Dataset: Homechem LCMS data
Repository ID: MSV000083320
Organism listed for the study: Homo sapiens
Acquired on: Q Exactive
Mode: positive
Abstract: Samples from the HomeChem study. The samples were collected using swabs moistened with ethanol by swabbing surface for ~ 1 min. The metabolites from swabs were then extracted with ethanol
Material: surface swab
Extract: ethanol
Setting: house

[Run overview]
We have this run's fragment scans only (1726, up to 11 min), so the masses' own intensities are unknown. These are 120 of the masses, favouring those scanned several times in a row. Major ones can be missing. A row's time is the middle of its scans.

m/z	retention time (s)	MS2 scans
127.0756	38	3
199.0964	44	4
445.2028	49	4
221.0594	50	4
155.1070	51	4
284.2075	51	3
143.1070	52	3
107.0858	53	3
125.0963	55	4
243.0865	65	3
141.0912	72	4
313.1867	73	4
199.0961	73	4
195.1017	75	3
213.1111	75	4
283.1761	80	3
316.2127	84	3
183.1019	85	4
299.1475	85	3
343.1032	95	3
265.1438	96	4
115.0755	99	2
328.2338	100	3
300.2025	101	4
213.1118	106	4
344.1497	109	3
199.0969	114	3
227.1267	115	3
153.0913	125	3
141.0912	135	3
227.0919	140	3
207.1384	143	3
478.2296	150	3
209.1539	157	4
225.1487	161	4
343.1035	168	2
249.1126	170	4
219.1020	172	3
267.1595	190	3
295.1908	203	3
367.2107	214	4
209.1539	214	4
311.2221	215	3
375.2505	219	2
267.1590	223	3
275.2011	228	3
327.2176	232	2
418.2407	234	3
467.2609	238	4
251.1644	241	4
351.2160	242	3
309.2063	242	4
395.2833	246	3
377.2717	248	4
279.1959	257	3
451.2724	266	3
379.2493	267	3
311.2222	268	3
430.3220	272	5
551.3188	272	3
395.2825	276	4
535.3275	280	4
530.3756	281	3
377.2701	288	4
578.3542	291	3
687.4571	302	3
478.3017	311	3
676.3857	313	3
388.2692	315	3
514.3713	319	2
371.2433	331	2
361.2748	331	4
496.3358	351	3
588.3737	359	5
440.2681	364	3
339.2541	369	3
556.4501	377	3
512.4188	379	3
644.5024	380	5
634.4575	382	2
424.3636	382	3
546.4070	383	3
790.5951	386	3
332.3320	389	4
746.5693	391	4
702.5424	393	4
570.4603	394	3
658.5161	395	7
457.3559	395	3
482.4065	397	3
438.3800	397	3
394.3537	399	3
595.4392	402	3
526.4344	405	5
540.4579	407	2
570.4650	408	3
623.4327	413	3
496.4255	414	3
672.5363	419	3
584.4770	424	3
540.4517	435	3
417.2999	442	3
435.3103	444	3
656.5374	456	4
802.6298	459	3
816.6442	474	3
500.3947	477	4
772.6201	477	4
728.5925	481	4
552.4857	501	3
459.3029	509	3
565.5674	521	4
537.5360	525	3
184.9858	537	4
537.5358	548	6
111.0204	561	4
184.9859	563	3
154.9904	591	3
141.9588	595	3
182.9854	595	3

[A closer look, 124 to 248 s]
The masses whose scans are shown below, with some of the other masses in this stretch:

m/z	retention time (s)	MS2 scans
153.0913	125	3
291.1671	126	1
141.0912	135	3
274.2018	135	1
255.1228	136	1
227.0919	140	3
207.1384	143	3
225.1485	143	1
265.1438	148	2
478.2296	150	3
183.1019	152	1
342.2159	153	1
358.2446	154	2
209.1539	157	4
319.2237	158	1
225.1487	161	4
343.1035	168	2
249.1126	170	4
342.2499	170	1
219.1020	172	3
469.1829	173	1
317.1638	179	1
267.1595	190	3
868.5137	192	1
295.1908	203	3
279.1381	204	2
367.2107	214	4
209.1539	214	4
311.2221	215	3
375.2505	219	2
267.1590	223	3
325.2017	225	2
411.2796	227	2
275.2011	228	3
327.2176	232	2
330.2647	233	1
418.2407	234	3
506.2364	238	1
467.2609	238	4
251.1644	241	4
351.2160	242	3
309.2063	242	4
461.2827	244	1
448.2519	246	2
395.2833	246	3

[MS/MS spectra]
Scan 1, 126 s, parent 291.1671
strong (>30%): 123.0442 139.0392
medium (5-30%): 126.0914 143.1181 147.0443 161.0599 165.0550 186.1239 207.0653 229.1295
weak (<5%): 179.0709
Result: Small ions: 143.1181 C7H15N2O+, 139.0392 C7H7O3+, 126.0914 C7H12NO+, 123.0442 C7H7O2+.

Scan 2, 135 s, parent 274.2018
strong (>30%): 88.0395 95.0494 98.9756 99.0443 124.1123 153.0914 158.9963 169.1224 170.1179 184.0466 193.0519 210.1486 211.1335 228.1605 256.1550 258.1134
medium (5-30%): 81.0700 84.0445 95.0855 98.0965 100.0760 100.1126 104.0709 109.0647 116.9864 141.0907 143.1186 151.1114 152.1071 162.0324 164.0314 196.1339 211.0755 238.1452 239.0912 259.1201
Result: Likely formula C14H27NO4 ([M+H]+, ion C14H28NO4+). This scan alone may not settle the call. (p = 0.74).
Assigned peaks: m/z 81.0700 C6H9+ (C8H19NO4 lost) | m/z 84.0445 C4H6NO+ (C10H22O3 lost) | m/z 88.0395 C3H6NO2+ (C11H22O2 lost) | m/z 95.0494 C6H7O+ | m/z 95.0855 C7H11+ (C7H17NO4 lost) | m/z 98.0965 C6H12N+ (C8H16O4 lost) | m/z 99.0443 C5H7O2+ (C9H21NO2 lost) | m/z 100.0760 C5H10NO+ (C9H18O3 lost) | m/z 100.1126 C6H14N+ (C8H14O4 lost) | m/z 104.0709 C4H10NO2+ (C10H18O2 lost) | m/z 109.0647 C7H9O+ | m/z 124.1123 C8H14N+ (C6H14O4 lost) | m/z 141.0907 C8H13O2+ (C6H15NO2 lost) | m/z 169.1224 C10H17O2+ (C4H11NO2 lost) | m/z 170.1179 C9H16NO2+ (C5H12O2 lost) | m/z 196.1339 C11H18NO2+ | m/z 210.1486 C12H20NO2+ | m/z 211.1335 C12H19O3+ | m/z 228.1605 C12H22NO3+ (C2H6O lost)

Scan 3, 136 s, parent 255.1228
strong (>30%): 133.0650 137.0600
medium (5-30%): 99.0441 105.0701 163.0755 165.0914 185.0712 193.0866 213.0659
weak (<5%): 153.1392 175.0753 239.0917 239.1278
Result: Likely formula C13H18O5 ([M+H]+, ion C13H19O5+). (p = 0.71).
Assigned peaks: m/z 99.0441 C5H7O2+ (C8H12O3 lost) | m/z 105.0701 C8H9+ (C5H10O5 lost) | m/z 133.0650 C9H9O+ (C4H10O4 lost) | m/z 137.0600 C8H9O2+ (C5H10O3 lost) | m/z 163.0755 C10H11O2+ (C3H8O3 lost) | m/z 165.0914 C10H13O2+ (C3H6O3 lost) | m/z 175.0753 C11H11O2+ | m/z 193.0866 C11H13O3+ (C2H6O2 lost) | m/z 239.0917 C12H15O5+ (CH4 lost)

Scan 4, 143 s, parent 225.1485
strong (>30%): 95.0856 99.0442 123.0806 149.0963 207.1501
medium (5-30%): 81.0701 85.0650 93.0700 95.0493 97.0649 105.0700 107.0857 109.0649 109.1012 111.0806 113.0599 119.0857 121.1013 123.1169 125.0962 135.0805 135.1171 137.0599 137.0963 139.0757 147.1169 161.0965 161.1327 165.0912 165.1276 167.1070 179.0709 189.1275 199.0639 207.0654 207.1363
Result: Likely formula C13H20O3 ([M+H]+, ion C13H21O3+). (p = 0.86).
Assigned peaks: m/z 81.0701 C6H9+ (C7H12O3 lost) | m/z 85.0650 C5H9O+ (C8H12O2 lost) | m/z 93.0700 C7H9+ (C6H12O3 lost) | m/z 95.0493 C6H7O+ (C7H14O2 lost) | m/z 95.0856 C7H11+ (C6H10O3 lost) | m/z 97.0649 C6H9O+ (C7H12O2 lost) | m/z 99.0442 C5H7O2+ (C8H14O lost) | m/z 105.0700 C8H9+ (C5H12O3 lost) | m/z 107.0857 C8H11+ (C5H10O3 lost) | m/z 109.0649 C7H9O+ (C6H12O2 lost) | m/z 109.1012 C8H13+ (C5H8O3 lost) | m/z 111.0806 C7H11O+ (C6H10O2 lost) | m/z 113.0599 C6H9O2+ (C7H12O lost) | m/z 119.0857 C9H11+ (C4H10O3 lost) | m/z 123.0806 C8H11O+ (C5H10O2 lost) | m/z 123.1169 C9H15+ (C4H6O3 lost) | m/z 135.0805 C9H11O+ (C4H10O2 lost) | m/z 135.1171 C10H15+ (C3H6O3 lost) | m/z 137.0599 C8H9O2+ (C5H12O lost) | m/z 137.0963 C9H13O+ (C4H8O2 lost) | m/z 139.0757 C8H11O2+ (C5H10O lost) | m/z 147.1169 C11H15+ (C2H6O3 lost) | m/z 149.0963 C10H13O+ (C3H8O2 lost) | m/z 161.0965 C11H13O+ | m/z 161.1327 C12H17+ (CH2O2 + H2O lost) | m/z 165.0912 C10H13O2+ (C3H8O lost) | m/z 165.1276 C11H17O+ (C2H4O2 lost) | m/z 167.1070 C10H15O2+ (C3H6O lost) | m/z 189.1275 C13H17O+ (2 H2O lost)

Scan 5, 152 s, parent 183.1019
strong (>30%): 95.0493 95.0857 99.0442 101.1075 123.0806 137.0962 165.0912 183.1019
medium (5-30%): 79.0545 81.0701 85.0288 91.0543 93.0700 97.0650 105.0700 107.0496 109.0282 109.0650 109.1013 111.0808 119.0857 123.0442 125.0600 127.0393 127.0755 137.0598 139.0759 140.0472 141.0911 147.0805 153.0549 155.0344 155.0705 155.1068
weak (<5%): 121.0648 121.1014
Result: Likely formula C10H14O3 ([M+H]+, ion C10H15O3+). (p = 0.83).
Assigned peaks: m/z 79.0545 C6H7+ (C4H8O3 lost) | m/z 81.0701 C6H9+ (C4H6O3 lost) | m/z 85.0288 C4H5O2+ (C6H10O lost) | m/z 91.0543 C7H7+ (C3H8O3 lost) | m/z 93.0700 C7H9+ (C3H6O3 lost) | m/z 95.0493 C6H7O+ (C4H8O2 lost) | m/z 95.0857 C7H11+ (C3H4O3 lost) | m/z 97.0650 C6H9O+ (C4H6O2 lost) | m/z 99.0442 C5H7O2+ (C5H8O lost) | m/z 105.0700 C8H9+ (C2H6O3 lost) | m/z 107.0496 C7H7O+ (C3H8O2 lost) | m/z 109.0282 C6H5O2+ (C4H10O lost) | m/z 109.0650 C7H9O+ (C3H6O2 lost) | m/z 109.1013 C8H13+ (C2H2O3 lost) | m/z 111.0808 C7H11O+ (C3H4O2 lost) | m/z 119.0857 C9H11+ (CH2O2 + H2O lost) | m/z 121.0648 C8H9O+ (C2H6O2 lost) | m/z 123.0442 C7H7O2+ (C3H8O lost) | m/z 123.0806 C8H11O+ (C2H4O2 lost) | m/z 125.0600 C7H9O2+ (C3H6O lost) | m/z 127.0393 C6H7O3+ (C4H8 lost) | m/z 127.0755 C7H11O2+ (C3H4O lost) | m/z 137.0598 C8H9O2+ (C2H6O lost) | m/z 137.0962 C9H13O+ (CH2O2 lost) | m/z 139.0759 C8H11O2+ (C2H4O lost) | m/z 141.0911 C8H13O2+ (C2H2O lost) | m/z 147.0805 C10H11O+ (2 H2O lost) | m/z 153.0549 C8H9O3+ (C2H6 lost) | m/z 155.0705 C8H11O3+ (C2H4 lost) | m/z 155.1068 C9H15O2+ (CO lost) | m/z 165.0912 C10H13O2+ (H2O lost) | m/z 183.1019 C10H15O3+ (precursor)

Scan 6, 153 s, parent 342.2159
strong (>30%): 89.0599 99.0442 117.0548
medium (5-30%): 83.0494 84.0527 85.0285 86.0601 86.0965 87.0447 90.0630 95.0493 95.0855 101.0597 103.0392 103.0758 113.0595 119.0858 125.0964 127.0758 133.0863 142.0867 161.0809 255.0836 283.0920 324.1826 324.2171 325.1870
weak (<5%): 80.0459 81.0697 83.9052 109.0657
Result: Small ions: 142.0867 C7H12NO2+, 133.0863 C6H13O3+, 127.0758 C7H11O2+, 119.0858 C9H11+, 117.0548 C5H9O3+, 113.0595 C6H9O2+, 103.0758 C5H11O2+, 103.0392 C4H7O3+, 101.0597 C5H9O2+, 99.0442 C5H7O2+, 95.0855 C7H11+, 95.0493 C6H7O+, 89.0599 C4H9O2+, 87.0447 C4H7O2+, 86.0965 C5H12N+, 86.0601 C4H8NO+, 85.0285 C4H5O2+, 83.0494 C5H7O+. Possible markers: 133.0863 (polyethylene glycol unit), 89.0599 (polyethylene glycol unit).

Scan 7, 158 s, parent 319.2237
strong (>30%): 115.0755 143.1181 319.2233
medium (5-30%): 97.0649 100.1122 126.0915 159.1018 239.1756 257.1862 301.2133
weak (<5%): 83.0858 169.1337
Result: Likely formula C15H30N2O5 ([M+H]+, ion C15H31N2O5+). (p = 0.73).
Assigned peaks: m/z 83.0858 C6H11+ | m/z 97.0649 C6H9O+ | m/z 100.1122 C6H14N+ | m/z 115.0755 C6H11O2+ | m/z 126.0915 C7H12NO+ (C8H19NO4 lost) | m/z 143.1181 C7H15N2O+ (C8H16O4 lost) | m/z 159.1018 C8H15O3+ (C7H16N2O2 lost) | m/z 169.1337 C9H17N2O+ (C6H14O4 lost) | m/z 239.1756 C13H23N2O2+ | m/z 257.1862 C13H25N2O3+ (C2H6O2 lost) | m/z 301.2133 C15H29N2O4+ (H2O lost) | m/z 319.2233 C15H31N2O5+ (precursor)

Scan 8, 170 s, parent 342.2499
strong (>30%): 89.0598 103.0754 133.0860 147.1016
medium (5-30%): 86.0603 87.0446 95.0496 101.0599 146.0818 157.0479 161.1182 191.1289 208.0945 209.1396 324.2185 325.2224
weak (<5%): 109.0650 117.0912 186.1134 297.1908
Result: Likely formula C15H32O7 ([M+NH4]+, ion C15H36NO7+). (p = 0.88). Likely class: Organooxygen compounds.
Assigned peaks: m/z 87.0446 C4H7O2+ | m/z 89.0598 C4H9O2+ | m/z 95.0496 C6H7O+ | m/z 101.0599 C5H9O2+ | m/z 103.0754 C5H11O2+ | m/z 109.0650 C7H9O+ | m/z 117.0912 C6H13O2+ | m/z 133.0860 C6H13O3+ | m/z 147.1016 C7H15O3+ | m/z 161.1182 C8H17O3+ | m/z 186.1134 C9H16NO3+ | m/z 209.1396 C9H21O5+ (C6H15NO2 lost) | m/z 297.1908 C13H29O7+ (C2H7N lost) | m/z 325.2224 C15H33O7+ (NH3 lost)

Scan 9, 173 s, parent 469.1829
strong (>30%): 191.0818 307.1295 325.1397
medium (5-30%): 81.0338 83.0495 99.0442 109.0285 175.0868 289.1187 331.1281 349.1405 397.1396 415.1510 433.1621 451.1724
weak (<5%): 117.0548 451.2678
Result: Tentative composition C21H29N2O10+. (p = 0.85).
Assigned peaks: m/z 81.0338 C5H5O+ | m/z 83.0495 C5H7O+ | m/z 99.0442 C5H7O2+ | m/z 109.0285 C6H5O2+ | m/z 117.0548 C5H9O3+ | m/z 175.0868 C10H11N2O+ | m/z 191.0818 C10H11N2O2+ | m/z 289.1187 C15H17N2O4+ (C6H12O6 lost) | m/z 307.1295 C15H19N2O5+ (C6H10O5 lost) | m/z 325.1397 C15H21N2O6+ (C6H8O4 lost) | m/z 349.1405 C17H21N2O6+ (C4H8O4 lost) | m/z 397.1396 C21H21N2O6+ | m/z 415.1510 C21H23N2O7+ (3 H2O lost) | m/z 433.1621 C21H25N2O8+ (2 H2O lost) | m/z 451.1724 C21H27N2O9+ (H2O lost)

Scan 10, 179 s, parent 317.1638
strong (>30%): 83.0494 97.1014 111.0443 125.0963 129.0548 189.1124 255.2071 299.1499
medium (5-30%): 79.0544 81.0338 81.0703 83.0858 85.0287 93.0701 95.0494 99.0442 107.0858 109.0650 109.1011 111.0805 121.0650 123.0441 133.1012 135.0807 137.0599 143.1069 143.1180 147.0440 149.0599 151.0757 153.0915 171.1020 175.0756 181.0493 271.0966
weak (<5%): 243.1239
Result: Candidate ion formulas, none certain: C14H26N2O4P+, score 0.56. The first would be C14H25N2O4P as [M+H]+. If C14H26N2O4P+: fragments: 143.1180 C7H15N2O+, 135.0807 C9H11O+, 133.1012 C10H13+, 121.0650 C8H9O+, 111.0805 C7H11O+, 109.1011 C8H13+, 109.0650 C7H9O+, 107.0858 C8H11+, 97.1014 C7H13+, 95.0494 C6H7O+, 93.0701 C7H9+, 83.0858 C6H11+, 83.0494 C5H7O+, 81.0703 C6H9+, 81.0338 C5H5O+, 79.0544 C6H7+.

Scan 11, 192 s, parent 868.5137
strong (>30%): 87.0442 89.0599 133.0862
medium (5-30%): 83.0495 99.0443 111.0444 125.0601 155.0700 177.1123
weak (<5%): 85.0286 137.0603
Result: Small ions: 133.0862 C6H13O3+, 125.0601 C7H9O2+, 111.0444 C6H7O2+, 99.0443 C5H7O2+, 89.0599 C4H9O2+, 87.0442 C4H7O2+, 83.0495 C5H7O+. Possible markers: 133.0862 (polyethylene glycol unit), 89.0599 (polyethylene glycol unit).

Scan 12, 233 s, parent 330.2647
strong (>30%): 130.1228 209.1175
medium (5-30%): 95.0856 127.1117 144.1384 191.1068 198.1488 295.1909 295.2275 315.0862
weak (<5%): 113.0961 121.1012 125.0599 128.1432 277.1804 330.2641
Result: Tentative composition C18H36NO4+. (p = 0.69).
Assigned peaks: m/z 95.0856 C7H11+ | m/z 113.0961 C7H13O+ | m/z 125.0599 C7H9O2+ | m/z 127.1117 C8H15O+ | m/z 128.1432 C8H18N+ | m/z 130.1228 C7H16NO+ | m/z 144.1384 C8H18NO+ (C10H18O3 lost) | m/z 198.1488 C11H20NO2+ (C7H16O2 lost) | m/z 295.2275 C18H31O3+ (H2O + NH3 lost) | m/z 330.2641 C18H36NO4+ (precursor)

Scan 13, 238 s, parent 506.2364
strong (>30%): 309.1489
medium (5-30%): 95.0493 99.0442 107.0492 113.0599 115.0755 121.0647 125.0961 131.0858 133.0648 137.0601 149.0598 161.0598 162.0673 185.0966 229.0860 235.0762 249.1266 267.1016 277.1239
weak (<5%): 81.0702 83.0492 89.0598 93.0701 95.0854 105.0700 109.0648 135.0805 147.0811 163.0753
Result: Small ions: 137.0601 C8H9O2+, 131.0858 C10H11+, 121.0647 C8H9O+, 115.0755 C6H11O2+, 113.0599 C6H9O2+, 107.0492 C7H7O+, 99.0442 C5H7O2+, 95.0493 C6H7O+.

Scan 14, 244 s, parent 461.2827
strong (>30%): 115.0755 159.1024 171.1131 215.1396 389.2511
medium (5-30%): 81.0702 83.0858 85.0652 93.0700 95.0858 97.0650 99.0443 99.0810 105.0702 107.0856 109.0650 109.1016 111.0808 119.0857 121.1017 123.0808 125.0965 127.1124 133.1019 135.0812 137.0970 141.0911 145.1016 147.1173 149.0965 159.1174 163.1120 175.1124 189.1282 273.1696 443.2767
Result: Small ions: 171.1131 C8H15N2O2+, 163.1120 C11H15O+, 159.1174 C12H15+, 149.0965 C10H13O+, 147.1173 C11H15+, 145.1016 C11H13+, 141.0911 C8H13O2+, 135.0812 C9H11O+, 133.1019 C10H13+, 127.1124 C8H15O+, 123.0808 C8H11O+, 119.0857 C9H11+, 115.0755 C6H11O2+, 111.0808 C7H11O+, 109.1016 C8H13+, 109.0650 C7H9O+, 107.0856 C8H11+, 105.0702 C8H9+, 99.0810 C6H11O+, 99.0443 C5H7O2+, 97.0650 C6H9O+, 95.0858 C7H11+, 93.0700 C7H9+, 85.0652 C5H9O+, 83.0858 C6H11+, 81.0702 C6H9+.

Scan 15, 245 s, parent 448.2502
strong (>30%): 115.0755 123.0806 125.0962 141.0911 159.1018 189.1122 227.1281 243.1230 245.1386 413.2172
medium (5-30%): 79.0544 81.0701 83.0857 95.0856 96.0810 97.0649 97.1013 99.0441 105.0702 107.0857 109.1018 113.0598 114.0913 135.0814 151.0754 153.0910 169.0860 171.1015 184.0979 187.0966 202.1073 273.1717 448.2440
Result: Small ions: 171.1015 C9H15O3+, 159.1018 C8H15O3+, 141.0911 C8H13O2+, 123.0806 C8H11O+, 115.0755 C6H11O2+, 114.0913 C6H12NO+, 113.0598 C6H9O2+, 109.1018 C8H13+, 107.0857 C8H11+, 105.0702 C8H9+, 99.0441 C5H7O2+, 97.1013 C7H13+, 97.0649 C6H9O+, 96.0810 C6H10N+, 95.0856 C7H11+, 83.0857 C6H11+, 81.0701 C6H9+, 79.0544 C6H7+.

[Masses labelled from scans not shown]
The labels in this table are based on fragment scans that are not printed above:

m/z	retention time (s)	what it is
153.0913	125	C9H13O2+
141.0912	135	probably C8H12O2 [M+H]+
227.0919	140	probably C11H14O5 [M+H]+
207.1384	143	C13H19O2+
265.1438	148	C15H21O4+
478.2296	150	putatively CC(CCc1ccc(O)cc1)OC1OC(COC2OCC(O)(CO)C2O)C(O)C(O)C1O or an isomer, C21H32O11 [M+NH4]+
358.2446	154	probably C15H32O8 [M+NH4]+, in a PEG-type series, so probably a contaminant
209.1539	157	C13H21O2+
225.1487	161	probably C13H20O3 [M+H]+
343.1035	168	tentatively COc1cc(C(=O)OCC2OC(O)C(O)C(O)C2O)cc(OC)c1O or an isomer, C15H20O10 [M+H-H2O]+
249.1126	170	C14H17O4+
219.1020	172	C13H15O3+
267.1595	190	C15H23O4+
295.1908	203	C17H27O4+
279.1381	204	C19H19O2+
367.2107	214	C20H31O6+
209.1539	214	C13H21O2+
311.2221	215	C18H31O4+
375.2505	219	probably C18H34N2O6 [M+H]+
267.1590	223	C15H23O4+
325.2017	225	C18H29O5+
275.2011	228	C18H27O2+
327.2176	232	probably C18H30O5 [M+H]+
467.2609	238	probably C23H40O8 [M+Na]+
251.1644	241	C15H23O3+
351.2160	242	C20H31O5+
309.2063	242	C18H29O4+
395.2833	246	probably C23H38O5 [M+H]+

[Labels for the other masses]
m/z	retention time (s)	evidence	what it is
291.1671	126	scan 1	unknown
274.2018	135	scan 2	probably C14H27NO4 [M+H]+
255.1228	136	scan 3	probably C13H18O5 [M+H]+
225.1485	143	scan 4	probably C13H20O3 [M+H]+
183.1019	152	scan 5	probably C10H14O3 [M+H]+
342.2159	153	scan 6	unknown
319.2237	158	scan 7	probably C15H30N2O5 [M+H]+
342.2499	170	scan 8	probably C15H32O7 [M+NH4]+
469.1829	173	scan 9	tentatively C21H29N2O10+
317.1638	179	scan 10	unknown
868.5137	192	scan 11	unknown
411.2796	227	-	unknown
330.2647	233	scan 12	tentatively C18H36NO4+
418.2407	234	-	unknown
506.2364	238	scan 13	unknown
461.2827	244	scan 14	unknown
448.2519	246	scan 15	unknown